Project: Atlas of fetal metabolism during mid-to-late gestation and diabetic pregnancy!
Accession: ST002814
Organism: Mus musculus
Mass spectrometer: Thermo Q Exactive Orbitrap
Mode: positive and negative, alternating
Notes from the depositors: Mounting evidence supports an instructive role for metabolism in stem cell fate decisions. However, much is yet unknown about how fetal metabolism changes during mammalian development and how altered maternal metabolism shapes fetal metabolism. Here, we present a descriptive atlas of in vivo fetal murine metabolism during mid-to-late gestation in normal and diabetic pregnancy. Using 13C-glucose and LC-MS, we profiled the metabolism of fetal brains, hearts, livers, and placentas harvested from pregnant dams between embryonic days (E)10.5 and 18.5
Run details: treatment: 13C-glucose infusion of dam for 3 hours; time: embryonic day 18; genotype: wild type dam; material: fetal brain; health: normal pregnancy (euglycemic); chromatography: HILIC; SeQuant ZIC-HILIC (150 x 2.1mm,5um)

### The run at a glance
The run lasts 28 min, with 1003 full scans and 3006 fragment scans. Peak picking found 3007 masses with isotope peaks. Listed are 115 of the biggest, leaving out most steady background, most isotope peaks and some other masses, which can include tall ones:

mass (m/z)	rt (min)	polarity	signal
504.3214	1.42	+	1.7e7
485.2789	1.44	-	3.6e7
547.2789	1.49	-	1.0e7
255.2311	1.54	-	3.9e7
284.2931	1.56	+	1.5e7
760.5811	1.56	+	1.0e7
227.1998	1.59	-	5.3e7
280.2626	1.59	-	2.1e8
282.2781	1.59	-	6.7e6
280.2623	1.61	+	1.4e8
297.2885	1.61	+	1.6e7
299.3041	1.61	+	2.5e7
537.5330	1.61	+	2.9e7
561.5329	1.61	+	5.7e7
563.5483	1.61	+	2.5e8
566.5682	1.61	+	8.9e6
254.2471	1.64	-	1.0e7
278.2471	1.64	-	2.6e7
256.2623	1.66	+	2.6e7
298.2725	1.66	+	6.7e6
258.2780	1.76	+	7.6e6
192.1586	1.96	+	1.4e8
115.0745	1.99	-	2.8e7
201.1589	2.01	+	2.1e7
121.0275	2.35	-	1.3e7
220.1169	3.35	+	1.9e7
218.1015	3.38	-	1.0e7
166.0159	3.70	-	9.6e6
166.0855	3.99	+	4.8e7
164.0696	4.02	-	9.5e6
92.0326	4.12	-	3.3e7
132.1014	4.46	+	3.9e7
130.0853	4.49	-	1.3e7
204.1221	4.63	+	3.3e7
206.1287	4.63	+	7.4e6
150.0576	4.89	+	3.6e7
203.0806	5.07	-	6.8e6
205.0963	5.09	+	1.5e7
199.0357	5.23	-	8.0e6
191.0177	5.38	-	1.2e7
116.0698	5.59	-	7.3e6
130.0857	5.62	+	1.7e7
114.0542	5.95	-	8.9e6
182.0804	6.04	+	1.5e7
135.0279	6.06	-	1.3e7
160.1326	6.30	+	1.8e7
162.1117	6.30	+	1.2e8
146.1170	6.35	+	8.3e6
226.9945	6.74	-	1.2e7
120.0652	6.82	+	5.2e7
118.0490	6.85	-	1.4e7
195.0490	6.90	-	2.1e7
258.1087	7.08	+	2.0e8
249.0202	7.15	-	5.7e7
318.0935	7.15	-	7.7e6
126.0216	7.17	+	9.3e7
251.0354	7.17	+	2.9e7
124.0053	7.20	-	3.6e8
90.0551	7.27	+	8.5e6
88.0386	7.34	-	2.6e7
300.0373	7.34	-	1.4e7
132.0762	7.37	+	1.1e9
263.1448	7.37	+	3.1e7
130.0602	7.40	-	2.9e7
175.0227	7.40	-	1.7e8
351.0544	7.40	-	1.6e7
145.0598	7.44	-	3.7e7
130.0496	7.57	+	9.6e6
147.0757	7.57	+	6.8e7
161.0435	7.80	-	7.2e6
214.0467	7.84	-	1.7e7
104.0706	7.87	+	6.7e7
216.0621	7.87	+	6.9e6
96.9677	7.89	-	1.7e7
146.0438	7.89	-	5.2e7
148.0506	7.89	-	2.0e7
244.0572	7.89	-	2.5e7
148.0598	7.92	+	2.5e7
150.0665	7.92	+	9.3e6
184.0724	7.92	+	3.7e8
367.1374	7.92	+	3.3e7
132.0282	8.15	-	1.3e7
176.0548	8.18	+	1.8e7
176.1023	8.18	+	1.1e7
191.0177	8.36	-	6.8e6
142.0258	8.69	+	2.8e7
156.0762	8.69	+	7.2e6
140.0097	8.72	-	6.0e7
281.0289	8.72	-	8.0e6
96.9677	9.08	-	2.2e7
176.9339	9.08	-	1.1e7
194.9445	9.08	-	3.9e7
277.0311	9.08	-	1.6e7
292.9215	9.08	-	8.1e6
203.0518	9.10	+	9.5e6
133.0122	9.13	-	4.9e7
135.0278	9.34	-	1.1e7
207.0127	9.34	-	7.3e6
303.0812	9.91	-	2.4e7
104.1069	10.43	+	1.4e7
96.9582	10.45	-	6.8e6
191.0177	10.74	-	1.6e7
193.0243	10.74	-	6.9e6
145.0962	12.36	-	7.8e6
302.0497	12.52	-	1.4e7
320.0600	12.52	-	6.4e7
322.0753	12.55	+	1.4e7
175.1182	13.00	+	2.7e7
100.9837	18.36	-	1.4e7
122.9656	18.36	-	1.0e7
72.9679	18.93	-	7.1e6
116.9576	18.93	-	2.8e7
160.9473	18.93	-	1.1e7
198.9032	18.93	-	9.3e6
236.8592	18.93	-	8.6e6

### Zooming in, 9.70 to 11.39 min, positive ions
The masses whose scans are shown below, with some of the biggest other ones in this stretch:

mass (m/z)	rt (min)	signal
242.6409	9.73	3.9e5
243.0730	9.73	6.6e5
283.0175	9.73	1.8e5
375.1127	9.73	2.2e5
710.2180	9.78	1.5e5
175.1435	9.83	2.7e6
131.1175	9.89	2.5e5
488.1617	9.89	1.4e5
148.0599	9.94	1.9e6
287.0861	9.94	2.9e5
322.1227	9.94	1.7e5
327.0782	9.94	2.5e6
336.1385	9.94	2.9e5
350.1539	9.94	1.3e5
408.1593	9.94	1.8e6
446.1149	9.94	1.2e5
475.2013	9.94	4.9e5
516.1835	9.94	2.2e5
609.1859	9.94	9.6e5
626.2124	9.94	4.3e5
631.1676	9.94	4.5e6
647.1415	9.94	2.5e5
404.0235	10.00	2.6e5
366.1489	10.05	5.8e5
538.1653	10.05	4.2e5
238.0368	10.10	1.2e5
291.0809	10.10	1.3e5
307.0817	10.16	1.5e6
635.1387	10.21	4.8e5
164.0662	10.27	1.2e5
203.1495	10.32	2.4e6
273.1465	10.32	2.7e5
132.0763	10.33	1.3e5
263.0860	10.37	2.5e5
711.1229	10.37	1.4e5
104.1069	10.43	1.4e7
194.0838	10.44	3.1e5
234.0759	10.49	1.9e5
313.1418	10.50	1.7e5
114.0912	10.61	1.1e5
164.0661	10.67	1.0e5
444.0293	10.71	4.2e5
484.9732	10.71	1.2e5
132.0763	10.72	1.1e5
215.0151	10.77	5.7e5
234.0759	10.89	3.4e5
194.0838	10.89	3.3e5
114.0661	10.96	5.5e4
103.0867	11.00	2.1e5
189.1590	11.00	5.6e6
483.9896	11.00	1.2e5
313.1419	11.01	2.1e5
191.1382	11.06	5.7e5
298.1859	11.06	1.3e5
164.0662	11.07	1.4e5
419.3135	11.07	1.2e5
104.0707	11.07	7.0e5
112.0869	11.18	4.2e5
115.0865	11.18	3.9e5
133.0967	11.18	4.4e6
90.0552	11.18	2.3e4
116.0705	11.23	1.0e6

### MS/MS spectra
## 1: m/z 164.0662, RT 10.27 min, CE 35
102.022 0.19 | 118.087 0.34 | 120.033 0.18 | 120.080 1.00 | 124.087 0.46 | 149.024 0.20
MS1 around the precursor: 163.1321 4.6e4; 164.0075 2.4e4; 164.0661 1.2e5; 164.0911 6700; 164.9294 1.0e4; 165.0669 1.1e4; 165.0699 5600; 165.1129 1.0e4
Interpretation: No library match. No formula scored well.

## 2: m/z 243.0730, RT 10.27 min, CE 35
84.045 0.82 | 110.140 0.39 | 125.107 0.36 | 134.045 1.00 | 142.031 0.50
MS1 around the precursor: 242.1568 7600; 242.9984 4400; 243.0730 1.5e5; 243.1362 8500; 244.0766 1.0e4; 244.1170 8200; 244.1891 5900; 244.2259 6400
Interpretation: Ion formula C6H16N2O6P+; adduct and structure open. This scan alone may not settle the call.

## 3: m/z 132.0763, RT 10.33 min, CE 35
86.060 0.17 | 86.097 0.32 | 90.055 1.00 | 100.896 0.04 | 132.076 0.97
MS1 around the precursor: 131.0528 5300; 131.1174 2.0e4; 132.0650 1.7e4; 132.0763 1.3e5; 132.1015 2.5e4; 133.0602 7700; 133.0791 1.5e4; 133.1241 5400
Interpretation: [M+H]+ of C4H9N3O2; best candidate, uncertain: Creatine, CN(CC(=O)O)C(=N)N. (p = 0.68). Likely class: Carboxylic acids and derivatives.
Chance of each structure for C4H9N3O2 [M+H]+:
  Creatine, CN(CC(=O)O)C(=N)N 0.68
  other 0.32
Peak assignments:
  m/z 90.055 C3H8NO2+ loss of CH2N2
  m/z 132.076 C4H10N3O2+ (precursor)

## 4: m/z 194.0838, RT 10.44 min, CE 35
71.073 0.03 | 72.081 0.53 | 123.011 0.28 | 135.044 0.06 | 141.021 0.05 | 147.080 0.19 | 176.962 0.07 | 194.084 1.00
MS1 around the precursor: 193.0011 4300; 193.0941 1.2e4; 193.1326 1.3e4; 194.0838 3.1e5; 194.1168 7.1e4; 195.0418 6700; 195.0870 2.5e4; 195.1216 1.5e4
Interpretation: Tentative composition C7H16NO3S+. (p = 0.77).
Peak assignments:
  m/z 72.081 C4H10N+ loss of C3H6O3S
  m/z 123.011 C3H7O3S+ loss of C4H9N
  m/z 194.084 C7H16NO3S+ (precursor)

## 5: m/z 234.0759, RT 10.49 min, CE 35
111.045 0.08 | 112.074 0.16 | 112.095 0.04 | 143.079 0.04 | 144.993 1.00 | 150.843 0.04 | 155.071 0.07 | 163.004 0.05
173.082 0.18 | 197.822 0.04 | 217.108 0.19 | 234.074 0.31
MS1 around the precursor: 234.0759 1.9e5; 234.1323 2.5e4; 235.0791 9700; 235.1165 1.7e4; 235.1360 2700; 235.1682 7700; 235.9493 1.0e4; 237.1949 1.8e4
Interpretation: [M+Na]+ of C7H17NO4S; best candidate, uncertain: C[N+](C)(CCO)CCCS(=O)(=O)[O-]. (p = 0.59). Likely class: Organic sulfonic acids and derivatives.
Chance of each structure for C7H17NO4S [M+Na]+:
  C[N+](C)(CCO)CCCS(=O)(=O)[O-] 0.59
  other 0.41
Peak assignments:
  m/z 111.045 C6H7O2+
  m/z 112.074 C4H11NNaO+ loss of C3H6O3S
  m/z 144.993 C3H6NaO3S+ loss of C4H11NO
  m/z 163.004 C3H8NaO4S+ loss of C4H9N
  m/z 234.074 C7H17NNaO4S+ (precursor)

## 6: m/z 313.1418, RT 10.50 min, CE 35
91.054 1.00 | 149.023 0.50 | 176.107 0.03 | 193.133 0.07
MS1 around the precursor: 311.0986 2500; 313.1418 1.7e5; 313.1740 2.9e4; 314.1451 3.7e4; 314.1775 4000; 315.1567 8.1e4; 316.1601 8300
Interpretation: Likely Benzyl butyl phthalate, CCCCOC(=O)c1ccccc1C(=O)OCc1ccccc1 or a close isomer (C19H20O4, [M+H]+). (p = 0.86). Likely class: Benzene and substituted derivatives.
Peak assignments:
  m/z 91.054 C7H7+
  m/z 149.023 C8H5O3+ loss of C11H16O

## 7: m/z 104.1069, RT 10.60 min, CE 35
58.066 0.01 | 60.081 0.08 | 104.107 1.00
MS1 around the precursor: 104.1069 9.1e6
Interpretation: Tentative composition C5H14NO+. (p = 0.70).
Peak assignments:
  m/z 58.066 C3H8N+ loss of C2H6O
  m/z 60.081 C3H10N+ loss of C2H4O
  m/z 104.107 C5H14NO+ (precursor)

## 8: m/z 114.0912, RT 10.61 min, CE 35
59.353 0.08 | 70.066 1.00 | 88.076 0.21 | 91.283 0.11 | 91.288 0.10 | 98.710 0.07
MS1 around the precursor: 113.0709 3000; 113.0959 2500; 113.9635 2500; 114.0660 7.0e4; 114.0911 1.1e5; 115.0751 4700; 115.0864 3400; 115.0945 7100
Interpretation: Likely formula C6H11NO ([M+H]+, ion C6H12NO+). (p = 0.86).
Chance of each structure for C6H13NO2 [M+H-H2O]+:
  4-(2-Hydroxyethyl)morpholine, OCCN1CCOCC1 0.16
  other 0.84
Peak assignments:
  m/z 70.066 C4H8N+ loss of C2H4O
  m/z 88.076 C4H10NO+ loss of C2H2

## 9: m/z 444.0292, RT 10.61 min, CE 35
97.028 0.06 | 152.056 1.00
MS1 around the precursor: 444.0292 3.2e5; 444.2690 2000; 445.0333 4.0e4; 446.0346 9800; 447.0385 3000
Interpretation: Likely Guanosine diphosphate, Nc1nc(=O)c2ncn(C3OC(COP(=O)(O)OP(=O)(O)O)C(O)C3O)c2[nH]1 (C10H15N5O11P2, [M+H]+). (p = 0.74). Likely class: Purine nucleotides.
Chance of each structure for C10H15N5O11P2 [M+H]+:
  Guanosine diphosphate, Nc1nc(=O)c2ncn(C3OC(COP(=O)(O)OP(=O)(O)O)C(O)C3O)c2[nH]1 0.74
  other 0.26
Peak assignments:
  m/z 97.028 C5H5O2+

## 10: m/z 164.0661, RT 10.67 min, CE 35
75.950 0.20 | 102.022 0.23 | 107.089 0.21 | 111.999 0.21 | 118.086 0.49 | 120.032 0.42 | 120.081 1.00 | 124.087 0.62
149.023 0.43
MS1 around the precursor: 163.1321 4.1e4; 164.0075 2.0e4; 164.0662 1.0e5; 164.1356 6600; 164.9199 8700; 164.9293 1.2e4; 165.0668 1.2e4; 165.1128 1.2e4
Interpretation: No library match. No formula scored well.

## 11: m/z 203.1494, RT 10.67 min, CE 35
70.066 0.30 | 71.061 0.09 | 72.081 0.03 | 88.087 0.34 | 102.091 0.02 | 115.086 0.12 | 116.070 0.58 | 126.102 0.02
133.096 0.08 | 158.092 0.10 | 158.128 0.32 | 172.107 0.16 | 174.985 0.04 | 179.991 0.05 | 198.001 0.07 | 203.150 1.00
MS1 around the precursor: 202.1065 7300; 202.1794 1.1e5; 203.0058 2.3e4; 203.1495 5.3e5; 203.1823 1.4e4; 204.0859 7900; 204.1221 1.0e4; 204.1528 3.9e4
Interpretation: [M+H]+ of C8H18N4O2; best candidate, uncertain: Symmetric dimethylarginine, CN=C(NC)NCCCC(N)C(=O)O. (p = 0.52). Likely class: Carboxylic acids and derivatives.
Chance of each structure for C8H18N4O2 [M+H]+:
  Symmetric dimethylarginine, CN=C(NC)NCCCC(N)C(=O)O 0.52
  N,N-dimethylarginine, [H]N=C(NCCCC(N)C(=O)O)N(C)C 0.12
  other 0.36
Peak assignments:
  m/z 70.066 C4H8N+ loss of C4H11N3O2
  m/z 71.061 C3H7N2+ loss of C5H12N2O2
  m/z 72.081 C4H10N+ loss of C4H9N3O2
  m/z 88.087 C3H10N3+ loss of C5H9NO2
  m/z 115.086 C5H11N2O+ loss of C3H8N2O
  m/z 116.070 C5H10NO2+ loss of C3H9N3
  m/z 133.096 C5H13N2O2+ loss of C3H6N2
  m/z 158.092 C6H12N3O2+ loss of C2H7N
  m/z 158.128 C7H16N3O+ loss of CH3NO
  m/z 172.107 C7H14N3O2+ loss of CH5N
  m/z 203.150 C8H19N4O2+ (precursor)

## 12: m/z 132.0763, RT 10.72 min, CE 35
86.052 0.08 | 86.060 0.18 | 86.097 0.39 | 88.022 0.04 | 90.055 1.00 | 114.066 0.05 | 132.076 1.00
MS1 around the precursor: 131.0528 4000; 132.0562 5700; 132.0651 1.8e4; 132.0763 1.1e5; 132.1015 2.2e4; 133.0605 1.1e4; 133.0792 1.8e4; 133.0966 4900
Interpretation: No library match. No formula scored well. Fragments with one fitting formula: 90.055 C3H8NO2+, 86.060 C4H8NO+.

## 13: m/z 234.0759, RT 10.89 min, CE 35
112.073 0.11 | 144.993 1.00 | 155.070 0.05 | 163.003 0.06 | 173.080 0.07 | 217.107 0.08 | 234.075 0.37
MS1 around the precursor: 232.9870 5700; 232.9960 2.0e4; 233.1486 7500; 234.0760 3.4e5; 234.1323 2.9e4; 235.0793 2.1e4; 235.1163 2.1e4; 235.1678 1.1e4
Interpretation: [M+Na]+ of C7H17NO4S; best candidate, uncertain: C[N+](C)(CCO)CCCS(=O)(=O)[O-]. (p = 0.59). Likely class: Organic sulfonic acids and derivatives.
Chance of each structure for C7H17NO4S [M+Na]+:
  C[N+](C)(CCO)CCCS(=O)(=O)[O-] 0.59
  other 0.41
Peak assignments:
  m/z 112.073 C4H11NNaO+ loss of C3H6O3S
  m/z 144.993 C3H6NaO3S+ loss of C4H11NO
  m/z 163.003 C3H8NaO4S+ loss of C4H9N
  m/z 234.075 C7H17NNaO4S+ (precursor)

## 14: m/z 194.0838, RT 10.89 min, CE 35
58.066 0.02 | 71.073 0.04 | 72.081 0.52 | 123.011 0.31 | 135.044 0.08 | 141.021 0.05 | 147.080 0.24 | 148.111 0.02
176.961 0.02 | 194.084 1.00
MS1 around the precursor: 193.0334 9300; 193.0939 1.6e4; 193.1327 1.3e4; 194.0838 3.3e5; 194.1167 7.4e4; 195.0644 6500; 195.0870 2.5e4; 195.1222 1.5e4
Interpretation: Tentative composition C7H16NO3S+. (p = 0.77).
Peak assignments:
  m/z 72.081 C4H10N+ loss of C3H6O3S
  m/z 123.011 C3H7O3S+ loss of C4H9N
  m/z 194.084 C7H16NO3S+ (precursor)

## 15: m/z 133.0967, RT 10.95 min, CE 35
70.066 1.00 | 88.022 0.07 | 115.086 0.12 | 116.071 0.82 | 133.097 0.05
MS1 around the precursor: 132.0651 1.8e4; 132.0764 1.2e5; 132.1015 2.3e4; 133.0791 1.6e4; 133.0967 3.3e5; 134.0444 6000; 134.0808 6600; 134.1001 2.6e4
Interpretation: Likely Ornithine, NCCCC(N)C(=O)O (C5H12N2O2, [M+H]+). (p = 0.83). Likely class: Carboxylic acids and derivatives.
Chance of each structure for C5H12N2O2 [M+H]+:
  Ornithine, NCCCC(N)C(=O)O 0.83
  other 0.17
Peak assignments:
  m/z 70.066 C4H8N+ loss of CH5NO2
  m/z 115.086 C5H11N2O+ loss of H2O
  m/z 116.071 C5H10NO2+ loss of NH3
  m/z 133.097 C5H13N2O2+ (precursor)

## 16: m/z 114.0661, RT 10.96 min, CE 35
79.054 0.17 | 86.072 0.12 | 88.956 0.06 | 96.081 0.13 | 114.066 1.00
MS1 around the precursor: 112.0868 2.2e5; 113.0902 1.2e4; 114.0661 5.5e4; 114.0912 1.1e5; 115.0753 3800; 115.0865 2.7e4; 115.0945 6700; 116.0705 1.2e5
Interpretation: Tentative composition C4H8N3O+. The spectrum may be mixed.

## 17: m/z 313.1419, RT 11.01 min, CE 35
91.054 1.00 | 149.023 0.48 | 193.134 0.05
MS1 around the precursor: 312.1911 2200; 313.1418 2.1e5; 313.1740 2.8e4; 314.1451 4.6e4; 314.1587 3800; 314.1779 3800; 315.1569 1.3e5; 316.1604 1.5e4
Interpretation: Likely Benzyl butyl phthalate, CCCCOC(=O)c1ccccc1C(=O)OCc1ccccc1 or a close isomer (C19H20O4, [M+H]+). (p = 0.86). Likely class: Benzene and substituted derivatives.
Peak assignments:
  m/z 91.054 C7H7+
  m/z 149.023 C8H5O3+ loss of C11H16O

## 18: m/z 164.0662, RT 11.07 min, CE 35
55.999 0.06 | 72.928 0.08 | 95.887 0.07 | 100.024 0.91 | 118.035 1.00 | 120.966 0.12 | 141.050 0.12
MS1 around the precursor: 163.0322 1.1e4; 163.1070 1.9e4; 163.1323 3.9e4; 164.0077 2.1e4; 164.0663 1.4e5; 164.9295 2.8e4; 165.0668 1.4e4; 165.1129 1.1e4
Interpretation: Probably not a sample metabolite as such: magnesium adduct ion, MgC6H10N3O+. (p = 0.65)

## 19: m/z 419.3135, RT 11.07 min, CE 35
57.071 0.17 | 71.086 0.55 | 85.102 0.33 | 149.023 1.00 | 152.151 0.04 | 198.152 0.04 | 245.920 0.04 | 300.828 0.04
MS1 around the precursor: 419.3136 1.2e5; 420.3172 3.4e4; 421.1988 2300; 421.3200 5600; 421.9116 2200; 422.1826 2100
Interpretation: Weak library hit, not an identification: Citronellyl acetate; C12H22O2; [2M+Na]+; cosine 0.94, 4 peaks. Formula candidates: C26H43O4+, score 0.89. Under C26H43O4+: fragment formulas: 149.023 C8H5O3+, 85.102 C6H13+, 71.086 C5H11+, 57.071 C4H9+.

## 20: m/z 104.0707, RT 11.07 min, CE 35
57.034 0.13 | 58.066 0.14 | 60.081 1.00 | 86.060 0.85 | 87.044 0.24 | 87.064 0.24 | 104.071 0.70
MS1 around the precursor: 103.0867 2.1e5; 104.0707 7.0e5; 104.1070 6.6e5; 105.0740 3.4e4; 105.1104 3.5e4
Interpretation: Likely formula C4H9NO2 ([M+H]+, ion C4H10NO2+). (p = 0.85) The spectrum may be mixed.
Peak assignments:
  m/z 57.034 C3H5O+ loss of CH5NO
  m/z 58.066 C3H8N+ loss of CH2O2
  m/z 60.081 C3H10N+ loss of CO2
  m/z 86.060 C4H8NO+ loss of H2O
  m/z 87.044 C4H7O2+ loss of NH3
  m/z 104.071 C4H10NO2+ (precursor)

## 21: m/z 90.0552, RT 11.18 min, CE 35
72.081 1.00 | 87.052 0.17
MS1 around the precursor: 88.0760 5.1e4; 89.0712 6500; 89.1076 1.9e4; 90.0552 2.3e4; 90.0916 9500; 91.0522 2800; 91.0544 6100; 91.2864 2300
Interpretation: Tentative composition C3H8NO2+. This scan alone may not settle the call. Some main peaks are unassigned, so the spectrum may be mixed.

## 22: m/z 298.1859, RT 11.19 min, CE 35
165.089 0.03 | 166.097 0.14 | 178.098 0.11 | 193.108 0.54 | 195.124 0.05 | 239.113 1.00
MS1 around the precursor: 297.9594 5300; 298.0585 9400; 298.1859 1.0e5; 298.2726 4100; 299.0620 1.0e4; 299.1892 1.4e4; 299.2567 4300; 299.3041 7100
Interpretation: Tentative composition C13H24N5O3+. (p = 0.76).
Chance of each structure for C13H24N5O3 [M]+:
  Diphthamide, C[N+](C)(C)C(CCc1nc(CC(N)C(=O)O)c[nH]1)C(N)=O 0.26
  other 0.74
Peak assignments:
  m/z 166.097 C8H12N3O+ loss of C5H12N2O2
  m/z 178.098 C9H12N3O+ loss of C4H12N2O2
  m/z 193.108 C9H13N4O+ loss of C4H11NO2
  m/z 195.124 C9H15N4O+ loss of C4H9NO2
  m/z 239.113 C10H15N4O3+ loss of C3H9N

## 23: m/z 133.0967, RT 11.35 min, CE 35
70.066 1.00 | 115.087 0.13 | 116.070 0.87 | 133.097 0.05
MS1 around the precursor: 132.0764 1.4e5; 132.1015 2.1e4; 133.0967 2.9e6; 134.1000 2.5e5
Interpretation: Likely Ornithine, NCCCC(N)C(=O)O (C5H12N2O2, [M+H]+). (p = 0.83). Likely class: Carboxylic acids and derivatives.
Chance of each structure for C5H12N2O2 [M+H]+:
  Ornithine, NCCCC(N)C(=O)O 0.83
  other 0.17
Peak assignments:
  m/z 70.066 C4H8N+ loss of CH5NO2
  m/z 115.087 C5H11N2O+ loss of H2O
  m/z 116.070 C5H10NO2+ loss of NH3
  m/z 133.097 C5H13N2O2+ (precursor)

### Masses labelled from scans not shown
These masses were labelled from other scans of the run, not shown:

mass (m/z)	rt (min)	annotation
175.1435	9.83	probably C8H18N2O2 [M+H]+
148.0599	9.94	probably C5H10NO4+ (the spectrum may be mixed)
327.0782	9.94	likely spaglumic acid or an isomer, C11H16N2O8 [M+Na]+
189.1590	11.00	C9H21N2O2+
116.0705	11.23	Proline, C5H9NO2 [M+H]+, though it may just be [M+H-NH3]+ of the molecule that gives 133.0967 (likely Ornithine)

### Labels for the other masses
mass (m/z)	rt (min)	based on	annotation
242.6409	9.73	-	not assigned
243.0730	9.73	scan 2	probably C6H16N2O6P+
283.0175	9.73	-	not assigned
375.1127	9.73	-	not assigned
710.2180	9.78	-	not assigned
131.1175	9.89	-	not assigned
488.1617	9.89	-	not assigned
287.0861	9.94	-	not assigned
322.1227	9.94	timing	probably [M+NH4]+ of the molecule that gives 327.0782 (likely spaglumic acid or an isomer)
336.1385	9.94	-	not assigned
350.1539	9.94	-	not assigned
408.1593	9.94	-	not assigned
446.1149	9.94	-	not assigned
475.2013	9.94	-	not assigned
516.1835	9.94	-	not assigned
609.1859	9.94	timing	probably [2M+H]+ of the molecule that gives 327.0782 (likely spaglumic acid or an isomer)
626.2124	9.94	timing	probably [2M+NH4]+ of the molecule that gives 327.0782 (likely spaglumic acid or an isomer)
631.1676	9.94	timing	probably [2M+Na]+ of the molecule that gives 327.0782 (likely spaglumic acid or an isomer)
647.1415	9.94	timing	probably [2M+K]+ of the molecule that gives 327.0782 (likely spaglumic acid or an isomer)
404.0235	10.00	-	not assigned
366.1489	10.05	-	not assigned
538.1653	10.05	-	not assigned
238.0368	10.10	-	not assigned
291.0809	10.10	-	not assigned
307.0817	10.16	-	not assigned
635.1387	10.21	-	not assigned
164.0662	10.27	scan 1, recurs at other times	not assigned (perhaps background, or a peak's tail)
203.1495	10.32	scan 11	tentatively Symmetric dimethylarginine, C8H18N4O2 [M+H]+
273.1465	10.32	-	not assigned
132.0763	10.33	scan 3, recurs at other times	tentatively Creatine, C4H9N3O2 [M+H]+ (perhaps background, or a peak's tail)
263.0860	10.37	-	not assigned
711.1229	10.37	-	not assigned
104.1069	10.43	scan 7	tentatively C5H14NO+
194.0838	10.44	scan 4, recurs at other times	tentatively C7H16NO3S+ (perhaps background, or a peak's tail)
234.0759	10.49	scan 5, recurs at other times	tentatively C[N+](C)(CCO)CCCS(=O)(=O)[O-], C7H17NO4S [M+Na]+, usually a lab contaminant (perhaps background, or a peak's tail)
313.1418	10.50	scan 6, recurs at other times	likely Benzyl butyl phthalate or an isomer, C19H20O4 [M+H]+, usually a lab contaminant (perhaps background, or a peak's tail)
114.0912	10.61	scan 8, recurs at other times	probably C6H11NO [M+H]+ (perhaps background, or a peak's tail)
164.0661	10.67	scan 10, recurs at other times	not assigned (perhaps background, or a peak's tail)
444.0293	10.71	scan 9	likely Guanosine diphosphate, C10H15N5O11P2 [M+H]+
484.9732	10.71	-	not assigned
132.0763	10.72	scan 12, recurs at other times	not assigned (perhaps background, or a peak's tail)
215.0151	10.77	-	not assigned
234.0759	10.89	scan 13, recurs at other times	tentatively C[N+](C)(CCO)CCCS(=O)(=O)[O-], C7H17NO4S [M+Na]+, usually a lab contaminant (perhaps background, or a peak's tail)
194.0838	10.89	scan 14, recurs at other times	tentatively C7H16NO3S+ (perhaps background, or a peak's tail)
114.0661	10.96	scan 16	tentatively C4H8N3O+ (the spectrum may be mixed)
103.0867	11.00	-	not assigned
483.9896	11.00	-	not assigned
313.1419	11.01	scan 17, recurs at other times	likely Benzyl butyl phthalate or an isomer, C19H20O4 [M+H]+, usually a lab contaminant (perhaps background, or a peak's tail)
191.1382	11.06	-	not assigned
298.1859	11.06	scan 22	tentatively C13H24N5O3+
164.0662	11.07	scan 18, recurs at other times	probably a magnesium adduct ion (perhaps background, or a peak's tail)
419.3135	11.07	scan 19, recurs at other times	not assigned (perhaps background, or a peak's tail)
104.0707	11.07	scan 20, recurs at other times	probably C4H9NO2 [M+H]+ (the spectrum may be mixed) (perhaps background, or a peak's tail)
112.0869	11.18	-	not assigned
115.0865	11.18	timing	probably [M+H-H2O]+ of the molecule that gives 133.0967 (likely Ornithine)
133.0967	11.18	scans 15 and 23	likely Ornithine, C5H12N2O2 [M+H]+
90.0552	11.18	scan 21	tentatively C3H8NO2+ (the spectrum may be mixed)

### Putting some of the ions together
- At 9.94 min, 6 masses probably come from one molecule, likely spaglumic acid or an isomer (C11H16N2O8): 327.0782 [M+Na]+, 322.1227 [M+NH4]+, 609.1859 [2M+H]+, 631.1676 [2M+Na]+, 626.2124 [2M+NH4]+ and 647.1415 [2M+K]+.
- At 11.18 min, 2 masses probably come from one molecule, likely Ornithine (C5H12N2O2): 133.0967 [M+H]+ and 115.0865 [M+H-H2O]+.